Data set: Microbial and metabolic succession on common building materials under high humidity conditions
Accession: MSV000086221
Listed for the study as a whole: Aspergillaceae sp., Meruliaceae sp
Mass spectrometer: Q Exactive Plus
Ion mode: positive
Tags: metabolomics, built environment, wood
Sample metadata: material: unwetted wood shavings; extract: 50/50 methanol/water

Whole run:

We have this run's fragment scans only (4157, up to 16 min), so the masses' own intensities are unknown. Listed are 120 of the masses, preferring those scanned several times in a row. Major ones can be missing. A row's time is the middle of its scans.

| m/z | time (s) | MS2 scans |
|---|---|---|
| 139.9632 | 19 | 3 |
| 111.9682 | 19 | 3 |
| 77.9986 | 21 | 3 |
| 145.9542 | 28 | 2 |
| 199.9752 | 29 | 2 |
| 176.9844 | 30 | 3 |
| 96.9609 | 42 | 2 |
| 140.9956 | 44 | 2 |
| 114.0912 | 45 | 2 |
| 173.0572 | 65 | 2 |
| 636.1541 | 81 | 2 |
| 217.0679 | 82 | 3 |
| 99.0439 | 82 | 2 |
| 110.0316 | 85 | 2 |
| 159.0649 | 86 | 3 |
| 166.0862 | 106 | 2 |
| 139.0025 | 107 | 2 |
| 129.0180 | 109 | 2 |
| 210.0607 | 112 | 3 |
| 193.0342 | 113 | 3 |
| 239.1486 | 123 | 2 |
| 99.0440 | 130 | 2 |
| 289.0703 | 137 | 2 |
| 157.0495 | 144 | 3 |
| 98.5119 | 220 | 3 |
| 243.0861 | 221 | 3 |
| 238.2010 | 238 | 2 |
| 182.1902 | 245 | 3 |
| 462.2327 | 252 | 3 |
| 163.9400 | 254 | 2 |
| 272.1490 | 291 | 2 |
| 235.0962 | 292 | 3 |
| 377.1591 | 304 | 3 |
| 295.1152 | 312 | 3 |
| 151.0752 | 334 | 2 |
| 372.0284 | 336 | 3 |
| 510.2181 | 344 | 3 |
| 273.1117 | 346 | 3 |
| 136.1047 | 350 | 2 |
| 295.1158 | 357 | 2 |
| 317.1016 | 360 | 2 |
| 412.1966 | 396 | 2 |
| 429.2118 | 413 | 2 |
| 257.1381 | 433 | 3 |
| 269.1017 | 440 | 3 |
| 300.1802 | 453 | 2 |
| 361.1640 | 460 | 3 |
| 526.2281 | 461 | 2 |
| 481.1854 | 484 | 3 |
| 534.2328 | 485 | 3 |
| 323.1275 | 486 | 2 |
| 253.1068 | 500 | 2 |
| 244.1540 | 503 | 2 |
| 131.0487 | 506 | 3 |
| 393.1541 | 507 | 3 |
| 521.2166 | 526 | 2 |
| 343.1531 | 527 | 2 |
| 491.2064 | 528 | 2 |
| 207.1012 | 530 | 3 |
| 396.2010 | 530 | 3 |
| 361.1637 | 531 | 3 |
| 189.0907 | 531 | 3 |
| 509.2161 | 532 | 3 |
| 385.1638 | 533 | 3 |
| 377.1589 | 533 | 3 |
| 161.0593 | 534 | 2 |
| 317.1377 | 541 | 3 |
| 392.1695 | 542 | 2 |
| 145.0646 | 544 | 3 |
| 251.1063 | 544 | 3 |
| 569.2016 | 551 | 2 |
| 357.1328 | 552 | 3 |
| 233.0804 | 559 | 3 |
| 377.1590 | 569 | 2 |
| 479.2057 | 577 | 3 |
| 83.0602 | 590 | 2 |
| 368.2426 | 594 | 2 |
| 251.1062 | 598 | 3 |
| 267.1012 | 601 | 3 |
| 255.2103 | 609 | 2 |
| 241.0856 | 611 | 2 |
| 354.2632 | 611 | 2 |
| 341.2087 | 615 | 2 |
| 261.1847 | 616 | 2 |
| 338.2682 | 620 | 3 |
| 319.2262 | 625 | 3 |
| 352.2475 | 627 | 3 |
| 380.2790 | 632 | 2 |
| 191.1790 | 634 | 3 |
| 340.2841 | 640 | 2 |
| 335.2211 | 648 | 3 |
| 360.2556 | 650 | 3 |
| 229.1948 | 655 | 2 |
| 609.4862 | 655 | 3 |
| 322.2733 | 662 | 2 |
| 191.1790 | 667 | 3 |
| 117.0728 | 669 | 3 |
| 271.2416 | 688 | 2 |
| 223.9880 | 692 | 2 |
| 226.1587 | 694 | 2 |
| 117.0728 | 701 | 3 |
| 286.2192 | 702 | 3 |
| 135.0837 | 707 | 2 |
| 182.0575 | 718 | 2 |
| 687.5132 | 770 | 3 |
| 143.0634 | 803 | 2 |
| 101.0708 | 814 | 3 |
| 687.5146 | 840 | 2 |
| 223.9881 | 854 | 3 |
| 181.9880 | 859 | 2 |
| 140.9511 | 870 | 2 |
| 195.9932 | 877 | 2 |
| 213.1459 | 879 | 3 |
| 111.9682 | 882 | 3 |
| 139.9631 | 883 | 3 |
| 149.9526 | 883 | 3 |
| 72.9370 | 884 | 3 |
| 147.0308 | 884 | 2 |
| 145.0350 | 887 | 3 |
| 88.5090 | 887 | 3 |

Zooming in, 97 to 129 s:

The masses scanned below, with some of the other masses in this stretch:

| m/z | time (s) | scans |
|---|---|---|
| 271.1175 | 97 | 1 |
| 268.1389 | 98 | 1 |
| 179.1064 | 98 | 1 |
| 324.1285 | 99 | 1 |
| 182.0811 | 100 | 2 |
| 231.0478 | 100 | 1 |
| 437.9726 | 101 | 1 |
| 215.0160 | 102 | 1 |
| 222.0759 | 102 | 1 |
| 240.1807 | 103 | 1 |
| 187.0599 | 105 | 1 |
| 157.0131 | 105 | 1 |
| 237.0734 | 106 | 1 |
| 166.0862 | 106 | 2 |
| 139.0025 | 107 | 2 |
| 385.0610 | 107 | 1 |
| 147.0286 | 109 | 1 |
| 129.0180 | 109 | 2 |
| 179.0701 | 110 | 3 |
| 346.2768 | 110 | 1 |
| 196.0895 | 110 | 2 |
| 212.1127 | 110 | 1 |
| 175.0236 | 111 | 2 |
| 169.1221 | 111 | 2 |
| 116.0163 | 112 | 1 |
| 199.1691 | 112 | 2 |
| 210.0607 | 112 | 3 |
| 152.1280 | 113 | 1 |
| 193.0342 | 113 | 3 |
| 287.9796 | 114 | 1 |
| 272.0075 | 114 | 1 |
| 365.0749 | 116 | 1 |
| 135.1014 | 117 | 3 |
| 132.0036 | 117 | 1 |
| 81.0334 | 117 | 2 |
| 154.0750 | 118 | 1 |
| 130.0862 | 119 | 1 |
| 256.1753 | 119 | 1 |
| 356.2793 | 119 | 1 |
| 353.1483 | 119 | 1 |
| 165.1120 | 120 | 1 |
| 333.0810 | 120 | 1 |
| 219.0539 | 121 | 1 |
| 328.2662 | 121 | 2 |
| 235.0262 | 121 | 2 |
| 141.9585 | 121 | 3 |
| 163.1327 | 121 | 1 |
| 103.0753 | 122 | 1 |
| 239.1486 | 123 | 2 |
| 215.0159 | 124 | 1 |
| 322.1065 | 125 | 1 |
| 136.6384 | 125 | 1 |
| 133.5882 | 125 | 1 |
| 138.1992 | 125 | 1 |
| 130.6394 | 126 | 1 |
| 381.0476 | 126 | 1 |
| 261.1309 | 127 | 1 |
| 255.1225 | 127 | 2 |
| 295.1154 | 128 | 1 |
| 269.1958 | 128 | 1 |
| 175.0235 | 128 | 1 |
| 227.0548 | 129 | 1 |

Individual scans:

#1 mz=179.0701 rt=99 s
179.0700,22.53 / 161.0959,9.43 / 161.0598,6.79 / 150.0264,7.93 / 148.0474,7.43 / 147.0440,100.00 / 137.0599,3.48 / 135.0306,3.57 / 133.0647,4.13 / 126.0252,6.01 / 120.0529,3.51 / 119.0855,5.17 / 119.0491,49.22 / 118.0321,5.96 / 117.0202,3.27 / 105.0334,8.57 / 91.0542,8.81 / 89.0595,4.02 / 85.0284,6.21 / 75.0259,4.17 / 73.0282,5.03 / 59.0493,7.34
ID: Composition C10H11O3+; not identified further. Confidence 1.00. Class: Cinnamic acids and derivatives.
Fragment ions: 179.0700: C10H11O3+ (precursor) | 161.0598: C10H9O2+ | 147.0440: C9H7O2+ | 133.0647: C9H9O+ | 119.0491: C8H7O+ | 105.0334: C7H5O+ | 91.0542: C7H7+ | 85.0284: C4H5O2+ | 73.0282: C3H5O2+ | 59.0493: C3H7O+

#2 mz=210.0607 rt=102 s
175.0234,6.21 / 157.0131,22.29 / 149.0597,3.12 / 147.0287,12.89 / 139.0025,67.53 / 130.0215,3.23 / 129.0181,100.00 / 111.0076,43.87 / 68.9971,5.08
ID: [M+NH4]+, C6H8O7, O=C(O)CC(O)(CC(=O)O)C(=O)O, Citric acid [level 2].
Fragment ions: 175.0234: C6H7O6+ | 157.0131: C6H5O5+ | 147.0287: C5H7O5+ | 129.0181: C5H5O4+ | 111.0076: C5H3O3+ | 68.9971: C3HO2+

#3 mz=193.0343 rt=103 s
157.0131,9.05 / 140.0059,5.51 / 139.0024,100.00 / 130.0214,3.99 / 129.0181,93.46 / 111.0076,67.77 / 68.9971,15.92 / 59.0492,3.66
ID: Comes out with scan 2, and the two masses fit one molecule, C6H8O7, as [M+NH4]+ there and [M+H]+ here. C6H8O7, seen as [M+H]+. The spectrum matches Citric acid, O=C(O)CC(O)(CC(=O)O)C(=O)O (MSI level 2).
Fragment ions: 157.0131: C6H5O5+ | 129.0181: C5H5O4+ | 111.0076: C5H3O3+ | 68.9971: C3HO2+

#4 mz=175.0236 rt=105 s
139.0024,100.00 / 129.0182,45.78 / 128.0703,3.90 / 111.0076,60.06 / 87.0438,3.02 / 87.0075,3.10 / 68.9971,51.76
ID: Appears at about the same time as scan 2, and the two masses fit one molecule, C6H8O7, as [M+NH4]+ there and [M+H-H2O]+ here. That would make the ion C6H7O6+.
Fragment ions: 129.0182: C5H5O4+ | 111.0076: C5H3O3+ | 68.9971: C3HO2+

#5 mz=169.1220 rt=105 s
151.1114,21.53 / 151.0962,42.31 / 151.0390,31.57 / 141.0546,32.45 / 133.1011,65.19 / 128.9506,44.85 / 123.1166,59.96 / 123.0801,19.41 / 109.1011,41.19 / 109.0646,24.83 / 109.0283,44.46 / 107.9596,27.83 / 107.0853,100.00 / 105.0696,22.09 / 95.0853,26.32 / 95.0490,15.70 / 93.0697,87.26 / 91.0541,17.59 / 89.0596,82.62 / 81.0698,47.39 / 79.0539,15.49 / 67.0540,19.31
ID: Ion C10H17O2+, likely [M+H]+ of C10H16O2; structure open. Confidence 0.91.
Fragment ions: 151.1114: C10H15O+ | 133.1011: C10H13+ | 123.1166: C9H15+ | 123.0801: C8H11O+ | 109.1011: C8H13+ | 109.0646: C7H9O+ | 107.0853: C8H11+ | 105.0696: C8H9+ | 95.0853: C7H11+ | 95.0490: C6H7O+ | 93.0697: C7H9+ | 91.0541: C7H7+ | 81.0698: C6H9+ | 79.0539: C6H7+ | 67.0540: C5H7+

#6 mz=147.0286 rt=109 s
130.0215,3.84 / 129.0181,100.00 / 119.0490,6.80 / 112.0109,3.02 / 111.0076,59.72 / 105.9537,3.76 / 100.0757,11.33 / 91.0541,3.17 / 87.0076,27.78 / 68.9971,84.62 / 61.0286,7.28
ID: Composition C5H7O5+; not identified further. May be an in-source fragment. Confidence 1.00.
Fragment ions: 129.0181: C5H5O4+ | 111.0076: C5H3O3+ | 87.0076: C3H3O3+ | 68.9971: C3HO2+ | 61.0286: C2H5O2+

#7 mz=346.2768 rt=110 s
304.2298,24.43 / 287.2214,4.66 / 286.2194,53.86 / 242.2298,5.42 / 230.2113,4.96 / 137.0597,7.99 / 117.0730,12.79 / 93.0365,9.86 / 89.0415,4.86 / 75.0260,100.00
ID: Precursor loses C3H6 to 304.2298. Small ions: 137.0597 C8H9O2+. Ranked ion formulas (unconfirmed): C19H40NO2S+, score 0.35.

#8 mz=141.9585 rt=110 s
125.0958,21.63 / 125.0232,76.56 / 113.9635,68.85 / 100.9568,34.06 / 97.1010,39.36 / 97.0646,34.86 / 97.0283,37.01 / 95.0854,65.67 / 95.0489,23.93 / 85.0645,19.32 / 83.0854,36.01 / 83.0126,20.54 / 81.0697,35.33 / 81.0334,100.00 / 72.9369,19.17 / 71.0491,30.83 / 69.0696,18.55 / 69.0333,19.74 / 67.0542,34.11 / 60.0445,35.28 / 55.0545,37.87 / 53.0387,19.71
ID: Probably not a sample metabolite as such: iron adduct ion, FeC3H4NO2+. A better scan would help confirm this. Confidence 0.95.

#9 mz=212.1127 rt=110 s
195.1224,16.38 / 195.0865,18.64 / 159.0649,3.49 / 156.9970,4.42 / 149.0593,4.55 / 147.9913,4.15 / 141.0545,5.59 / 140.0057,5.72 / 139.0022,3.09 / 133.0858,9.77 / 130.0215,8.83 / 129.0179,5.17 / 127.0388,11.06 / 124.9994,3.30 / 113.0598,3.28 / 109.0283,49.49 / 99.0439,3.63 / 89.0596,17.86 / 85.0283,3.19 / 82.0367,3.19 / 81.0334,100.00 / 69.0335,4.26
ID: Ion C7H18NO6+, likely [M+NH4]+ of C7H14O6; structure open. Confidence 0.97. Class: Organooxygen compounds.
Fragment ions: 195.0865: C7H15O6+ | 141.0545: C7H9O3+ | 133.0858: C6H13O3+ | 127.0388: C6H7O3+ | 109.0283: C6H5O2+ | 89.0596: C4H9O2+ | 81.0334: C5H5O+ | 69.0335: C4H5O+
Structure candidates for C7H14O6 [M+NH4]+, most likely first: Quebrachitol, COC1C(O)C(O)C(O)C(O)C1O (35%) | COC1C(O)C(O)C(O)C1(O)CO (in silico) (3%) | other (62%)

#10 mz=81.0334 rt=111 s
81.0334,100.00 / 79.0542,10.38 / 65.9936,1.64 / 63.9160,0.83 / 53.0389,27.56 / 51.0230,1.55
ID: Composition C5H5O+; not identified further. Confidence 1.00.
Fragment ions: 81.0334: C5H5O+ (precursor) | 53.0389: C4H5+ | 51.0230: C4H3+

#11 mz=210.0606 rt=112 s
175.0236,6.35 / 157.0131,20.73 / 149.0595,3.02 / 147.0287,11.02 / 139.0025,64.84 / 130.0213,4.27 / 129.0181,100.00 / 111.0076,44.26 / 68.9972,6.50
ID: [M+NH4]+ of C6H8O7, probably Citric acid, O=C(O)CC(O)(CC(=O)O)C(=O)O. Confidence 0.83. Class: Carboxylic acids and derivatives.
Fragment ions: 175.0236: C6H7O6+ | 157.0131: C6H5O5+ | 147.0287: C5H7O5+ | 129.0181: C5H5O4+ | 111.0076: C5H3O3+ | 68.9972: C3HO2+
Structure candidates for C6H8O7 [M+NH4]+, most likely first: Citric acid, O=C(O)CC(O)(CC(=O)O)C(=O)O (83%) | other (17%)

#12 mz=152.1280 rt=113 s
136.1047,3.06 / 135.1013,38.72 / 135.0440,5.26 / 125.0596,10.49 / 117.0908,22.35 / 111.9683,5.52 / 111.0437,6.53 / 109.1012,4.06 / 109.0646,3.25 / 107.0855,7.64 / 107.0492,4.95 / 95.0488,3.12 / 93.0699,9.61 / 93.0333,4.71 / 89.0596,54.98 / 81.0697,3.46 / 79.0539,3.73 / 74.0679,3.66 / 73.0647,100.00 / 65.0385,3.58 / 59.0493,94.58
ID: Ion C6H18NO3+, likely [M+NH4]+ of C6H14O3; structure open. Confidence 0.92.
Fragment ions: 135.1013: C6H15O3+ | 117.0908: C6H13O2+ | 89.0596: C4H9O2+ | 73.0647: C4H9O+ | 59.0493: C3H7O+

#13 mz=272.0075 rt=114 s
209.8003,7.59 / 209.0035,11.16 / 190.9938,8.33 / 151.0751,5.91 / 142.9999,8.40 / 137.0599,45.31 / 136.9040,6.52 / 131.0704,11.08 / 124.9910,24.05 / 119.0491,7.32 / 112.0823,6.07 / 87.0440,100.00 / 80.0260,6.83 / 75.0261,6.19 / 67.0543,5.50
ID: Small ions: 87.0440 C4H7O2+, 67.0543 C5H7+.

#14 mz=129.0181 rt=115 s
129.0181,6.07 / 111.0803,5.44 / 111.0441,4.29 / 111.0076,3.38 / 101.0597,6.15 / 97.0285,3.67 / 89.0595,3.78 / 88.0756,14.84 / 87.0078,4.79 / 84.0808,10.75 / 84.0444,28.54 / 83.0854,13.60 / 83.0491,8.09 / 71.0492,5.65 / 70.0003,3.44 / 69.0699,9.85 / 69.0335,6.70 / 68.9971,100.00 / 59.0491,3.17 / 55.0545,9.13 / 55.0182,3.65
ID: Precursor loses C2H4O2 to 68.9971. Small ions: 69.0335 C4H5O+.

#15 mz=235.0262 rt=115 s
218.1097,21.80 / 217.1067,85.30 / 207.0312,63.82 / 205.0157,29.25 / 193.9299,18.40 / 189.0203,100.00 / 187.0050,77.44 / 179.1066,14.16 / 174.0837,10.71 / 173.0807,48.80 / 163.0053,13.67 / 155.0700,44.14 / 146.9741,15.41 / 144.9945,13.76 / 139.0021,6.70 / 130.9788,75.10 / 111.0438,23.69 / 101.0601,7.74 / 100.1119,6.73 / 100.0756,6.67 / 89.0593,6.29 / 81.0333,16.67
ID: Probably not a sample metabolite as such: iron adduct ion, FeC7H15O5+. Confidence 0.77.

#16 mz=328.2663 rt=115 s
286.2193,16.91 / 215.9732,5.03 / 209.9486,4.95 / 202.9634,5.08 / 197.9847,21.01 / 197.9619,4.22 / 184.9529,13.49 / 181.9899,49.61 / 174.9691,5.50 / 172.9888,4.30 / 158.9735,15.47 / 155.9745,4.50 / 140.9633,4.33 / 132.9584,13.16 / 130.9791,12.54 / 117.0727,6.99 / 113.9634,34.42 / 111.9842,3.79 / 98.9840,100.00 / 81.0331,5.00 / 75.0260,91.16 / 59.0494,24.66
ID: Precursor loses C3H6 to 286.2193. Small ions: 81.0331 C5H5O+, 59.0494 C3H7O+.

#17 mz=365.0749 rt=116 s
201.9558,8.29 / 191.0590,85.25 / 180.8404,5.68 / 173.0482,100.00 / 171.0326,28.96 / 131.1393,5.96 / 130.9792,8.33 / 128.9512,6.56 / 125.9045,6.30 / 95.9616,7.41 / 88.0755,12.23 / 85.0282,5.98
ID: Small ions: 88.0755 C4H10NO+, 85.0282 C4H5O2+.

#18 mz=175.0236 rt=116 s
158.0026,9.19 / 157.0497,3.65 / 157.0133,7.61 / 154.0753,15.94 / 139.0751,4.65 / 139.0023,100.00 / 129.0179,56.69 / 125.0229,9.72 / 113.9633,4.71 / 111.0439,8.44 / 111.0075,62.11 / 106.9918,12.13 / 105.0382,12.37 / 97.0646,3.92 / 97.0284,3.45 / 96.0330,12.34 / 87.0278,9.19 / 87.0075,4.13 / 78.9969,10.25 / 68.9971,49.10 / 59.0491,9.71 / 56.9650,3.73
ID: This mass peaks at the same time as that of scan 2, and together they fit one molecule, C6H8O7, as [M+NH4]+ there and [M+H-H2O]+ here. That would make the ion C6H7O6+.
Fragment ions: 157.0133: C6H5O5+ | 129.0179: C5H5O4+ | 111.0075: C5H3O3+ | 87.0075: C3H3O3+ | 68.9971: C3HO2+ | 59.0491: C3H7O+
Structure candidates, most likely first: Citric acid, O=C(O)CC(O)(CC(=O)O)C(=O)O as [M+H-H2O]+ (29%) | 3,4-dihydroxyhexa-2,4-dienedioic acid, O=C(O)C=C(O)C(O)=CC(=O)O as [M+H]+ (17%) | Aconitic acid, O=C(O)C=C(CC(=O)O)C(=O)O as [M+H]+ (15%) | other (39%)

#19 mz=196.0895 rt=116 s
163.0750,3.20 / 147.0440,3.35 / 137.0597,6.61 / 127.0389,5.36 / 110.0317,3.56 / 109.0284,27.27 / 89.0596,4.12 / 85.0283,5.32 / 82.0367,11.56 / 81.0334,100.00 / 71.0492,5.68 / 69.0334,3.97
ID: Ion C7H15O6+, likely [M+H]+ of C7H14O6; structure open. What was isolated is the M+1 isotope of that ion. Confidence 0.93.

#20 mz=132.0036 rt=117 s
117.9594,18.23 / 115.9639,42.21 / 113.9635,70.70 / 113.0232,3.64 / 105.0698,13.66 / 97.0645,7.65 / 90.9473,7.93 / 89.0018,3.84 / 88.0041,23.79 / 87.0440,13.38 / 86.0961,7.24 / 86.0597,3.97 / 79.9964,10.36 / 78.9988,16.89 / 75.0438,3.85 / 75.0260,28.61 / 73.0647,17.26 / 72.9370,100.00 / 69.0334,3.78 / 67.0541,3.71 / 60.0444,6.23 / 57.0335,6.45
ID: Unknown.

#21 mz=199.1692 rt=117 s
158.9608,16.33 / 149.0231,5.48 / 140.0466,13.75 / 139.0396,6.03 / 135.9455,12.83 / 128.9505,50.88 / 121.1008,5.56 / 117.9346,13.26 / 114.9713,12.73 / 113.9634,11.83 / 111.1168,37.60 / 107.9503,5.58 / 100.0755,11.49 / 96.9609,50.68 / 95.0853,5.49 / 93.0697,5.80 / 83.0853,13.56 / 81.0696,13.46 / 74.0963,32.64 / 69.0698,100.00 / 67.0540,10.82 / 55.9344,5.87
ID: Ion C12H23O2+, likely [M+H]+ of C12H22O2; structure open. Some main peaks are unassigned, so the spectrum may be mixed.

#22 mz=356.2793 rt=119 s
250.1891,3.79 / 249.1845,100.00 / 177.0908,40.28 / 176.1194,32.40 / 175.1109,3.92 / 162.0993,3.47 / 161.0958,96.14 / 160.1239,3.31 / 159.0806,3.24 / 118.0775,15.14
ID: Ion formula probably C20H38NO4+. Confidence 0.78.
Fragment ions: 177.0908: C11H13O2+ | 176.1194: C12H16O+• | 161.0958: C11H13O+ | 118.0775: C9H10+•

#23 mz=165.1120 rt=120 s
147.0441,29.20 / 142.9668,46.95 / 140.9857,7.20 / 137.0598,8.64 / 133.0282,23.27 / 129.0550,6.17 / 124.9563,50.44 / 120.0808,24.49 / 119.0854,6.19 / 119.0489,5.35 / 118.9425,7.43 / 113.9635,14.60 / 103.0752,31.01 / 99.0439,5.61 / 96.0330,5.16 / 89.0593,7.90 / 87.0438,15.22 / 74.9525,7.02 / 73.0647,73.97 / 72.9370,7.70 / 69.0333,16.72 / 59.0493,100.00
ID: Small ions: 120.0808 C8H10N+, 103.0752 C5H11O2+, 89.0593 C4H9O2+, 73.0647 C4H9O+, 59.0493 C3H7O+. Possible markers: 120.0808 (phenylalanine immonium).

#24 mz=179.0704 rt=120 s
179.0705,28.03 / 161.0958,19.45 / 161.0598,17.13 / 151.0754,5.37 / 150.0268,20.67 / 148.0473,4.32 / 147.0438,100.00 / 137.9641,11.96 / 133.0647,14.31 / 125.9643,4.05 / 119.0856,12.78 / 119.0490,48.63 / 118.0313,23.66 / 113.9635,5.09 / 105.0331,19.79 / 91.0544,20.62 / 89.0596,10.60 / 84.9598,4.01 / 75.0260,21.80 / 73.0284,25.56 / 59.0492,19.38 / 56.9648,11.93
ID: Ion C10H11O3+, likely [M+H]+ of C10H10O3; structure open. Confidence 0.84.
Fragment ions: 179.0705: C10H11O3+ (precursor) | 161.0598: C10H9O2+ | 151.0754: C9H11O2+ | 147.0438: C9H7O2+ | 133.0647: C9H9O+ | 119.0490: C8H7O+ | 105.0331: C7H5O+ | 91.0544: C7H7+ | 73.0284: C3H5O2+ | 59.0492: C3H7O+

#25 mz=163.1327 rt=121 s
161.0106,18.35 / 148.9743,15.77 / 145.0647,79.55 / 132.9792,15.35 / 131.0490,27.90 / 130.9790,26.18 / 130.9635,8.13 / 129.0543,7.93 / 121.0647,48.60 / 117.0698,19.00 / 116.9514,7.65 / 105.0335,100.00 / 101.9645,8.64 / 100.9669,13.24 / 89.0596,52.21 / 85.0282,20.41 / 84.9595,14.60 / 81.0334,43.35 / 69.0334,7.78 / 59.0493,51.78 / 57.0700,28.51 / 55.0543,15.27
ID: Ion C8H19O3+, likely [M+H]+ of C8H18O3; structure open. Some main peaks are unassigned, so the spectrum may be mixed.

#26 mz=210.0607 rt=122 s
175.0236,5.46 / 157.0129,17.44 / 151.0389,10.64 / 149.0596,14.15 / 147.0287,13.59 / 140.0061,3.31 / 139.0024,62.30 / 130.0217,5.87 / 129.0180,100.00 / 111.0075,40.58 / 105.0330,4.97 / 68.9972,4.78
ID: [M+NH4]+ of C6H8O7, probably Citric acid, O=C(O)CC(O)(CC(=O)O)C(=O)O. Confidence 0.81. Class: Carboxylic acids and derivatives.
Fragment ions: 175.0236: C6H7O6+ | 157.0129: C6H5O5+ | 147.0287: C5H7O5+ | 129.0180: C5H5O4+ | 111.0075: C5H3O3+ | 68.9972: C3HO2+
Structure candidates for C6H8O7 [M+NH4]+, most likely first: Citric acid, O=C(O)CC(O)(CC(=O)O)C(=O)O (81%) | other (19%)

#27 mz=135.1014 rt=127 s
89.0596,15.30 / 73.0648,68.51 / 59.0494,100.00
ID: [M+H]+ of C6H14O3, probably Diglyme, COCCOCCOC. Confidence 0.71. Class: Organooxygen compounds.
Fragment ions: 89.0596: C4H9O2+ | 73.0648: C4H9O+ | 59.0494: C3H7O+
Structure candidates for C6H14O3 [M+H]+, most likely first: Diglyme, COCCOCCOC (71%) | other (29%)

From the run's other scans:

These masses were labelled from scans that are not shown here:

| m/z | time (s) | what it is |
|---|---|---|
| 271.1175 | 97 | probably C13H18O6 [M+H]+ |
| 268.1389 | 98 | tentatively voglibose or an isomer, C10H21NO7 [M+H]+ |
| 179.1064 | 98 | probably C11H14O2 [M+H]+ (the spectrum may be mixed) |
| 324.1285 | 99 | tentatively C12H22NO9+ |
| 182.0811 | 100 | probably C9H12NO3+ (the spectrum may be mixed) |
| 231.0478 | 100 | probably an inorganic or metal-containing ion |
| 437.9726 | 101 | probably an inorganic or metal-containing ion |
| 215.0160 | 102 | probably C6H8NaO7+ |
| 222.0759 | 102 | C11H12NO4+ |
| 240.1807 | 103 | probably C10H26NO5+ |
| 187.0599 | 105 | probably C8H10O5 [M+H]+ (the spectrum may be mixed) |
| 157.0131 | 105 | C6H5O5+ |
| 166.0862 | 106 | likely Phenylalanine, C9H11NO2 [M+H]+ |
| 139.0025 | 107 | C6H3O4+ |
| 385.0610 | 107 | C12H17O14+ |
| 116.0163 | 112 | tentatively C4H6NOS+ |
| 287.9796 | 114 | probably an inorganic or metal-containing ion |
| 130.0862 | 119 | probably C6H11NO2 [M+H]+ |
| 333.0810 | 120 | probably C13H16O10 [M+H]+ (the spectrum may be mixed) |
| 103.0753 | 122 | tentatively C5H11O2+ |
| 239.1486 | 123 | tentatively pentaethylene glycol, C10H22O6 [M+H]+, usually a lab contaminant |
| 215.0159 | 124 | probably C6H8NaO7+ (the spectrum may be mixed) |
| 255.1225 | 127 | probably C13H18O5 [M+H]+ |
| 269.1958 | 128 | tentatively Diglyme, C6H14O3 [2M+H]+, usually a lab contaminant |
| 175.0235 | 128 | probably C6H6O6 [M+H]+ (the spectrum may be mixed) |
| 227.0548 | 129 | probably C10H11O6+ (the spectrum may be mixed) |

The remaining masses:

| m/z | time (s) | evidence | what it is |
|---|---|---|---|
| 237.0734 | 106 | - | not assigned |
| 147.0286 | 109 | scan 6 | C5H7O5+ |
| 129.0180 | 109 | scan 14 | not assigned |
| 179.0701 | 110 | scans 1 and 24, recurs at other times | probably C10H10O3 [M+H]+ (perhaps background, or a peak's tail) |
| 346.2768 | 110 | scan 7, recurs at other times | not assigned (perhaps background, or a peak's tail) |
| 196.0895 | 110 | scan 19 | perhaps an isotope peak of C7H15O6+ |
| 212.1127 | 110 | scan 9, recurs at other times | probably C7H14O6 [M+NH4]+ (perhaps background, or a peak's tail) |
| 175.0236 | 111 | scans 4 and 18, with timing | probably [M+H-H2O]+ of the molecule that gives 193.0342 (putatively Citric acid) |
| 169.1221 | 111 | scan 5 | probably C10H16O2 [M+H]+ |
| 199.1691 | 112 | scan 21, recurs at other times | probably C12H22O2 [M+H]+ (the spectrum may be mixed) (perhaps background, or a peak's tail) |
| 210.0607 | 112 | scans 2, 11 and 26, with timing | probably [M+NH4]+ of the molecule that gives 193.0342 (putatively Citric acid) |
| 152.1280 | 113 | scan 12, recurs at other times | probably C6H14O3 [M+NH4]+ (perhaps background, or a peak's tail) |
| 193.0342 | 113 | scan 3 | putatively Citric acid, C6H8O7 [M+H]+ |
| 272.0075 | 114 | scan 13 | not assigned |
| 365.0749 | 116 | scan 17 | not assigned |
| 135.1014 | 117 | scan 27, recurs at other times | likely Diglyme, C6H14O3 [M+H]+, usually a lab contaminant (perhaps background, or a peak's tail) |
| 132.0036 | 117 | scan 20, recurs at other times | not assigned (perhaps background, or a peak's tail) |
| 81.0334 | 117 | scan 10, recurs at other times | C5H5O+ (perhaps background, or a peak's tail) |
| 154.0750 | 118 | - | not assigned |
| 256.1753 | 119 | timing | probably [M+NH4]+ of the molecule that gives 239.1486 (tentatively pentaethylene glycol), usually a lab contaminant |
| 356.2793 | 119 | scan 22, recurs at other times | tentatively C20H38NO4+ (perhaps background, or a peak's tail) |
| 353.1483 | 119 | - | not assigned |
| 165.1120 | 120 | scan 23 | not assigned |
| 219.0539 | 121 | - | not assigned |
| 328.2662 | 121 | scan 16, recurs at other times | not assigned (perhaps background, or a peak's tail) |
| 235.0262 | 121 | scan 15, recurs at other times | probably an iron adduct ion (perhaps background, or a peak's tail) |
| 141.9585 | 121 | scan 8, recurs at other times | probably an iron adduct ion (perhaps background, or a peak's tail) |
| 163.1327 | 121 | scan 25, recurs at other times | probably C8H18O3 [M+H]+ (the spectrum may be mixed) (perhaps background, or a peak's tail) |
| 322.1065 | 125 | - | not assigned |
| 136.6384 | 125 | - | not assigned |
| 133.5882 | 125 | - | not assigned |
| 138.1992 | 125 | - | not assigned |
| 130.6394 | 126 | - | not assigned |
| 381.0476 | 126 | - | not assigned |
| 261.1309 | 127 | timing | probably [M+Na]+ of the molecule that gives 239.1486 (tentatively pentaethylene glycol), usually a lab contaminant |
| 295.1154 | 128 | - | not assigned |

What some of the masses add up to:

- At 113 s, 3 masses probably come from one molecule, putatively Citric acid (C6H8O7): 193.0342 [M+H]+, 210.0607 [M+NH4]+ and 175.0236 [M+H-H2O]+.
- At 123 s, 3 masses probably come from one molecule, tentatively pentaethylene glycol (C10H22O6), usually a lab contaminant: 239.1486 [M+H]+, 261.1309 [M+Na]+ and 256.1753 [M+NH4]+.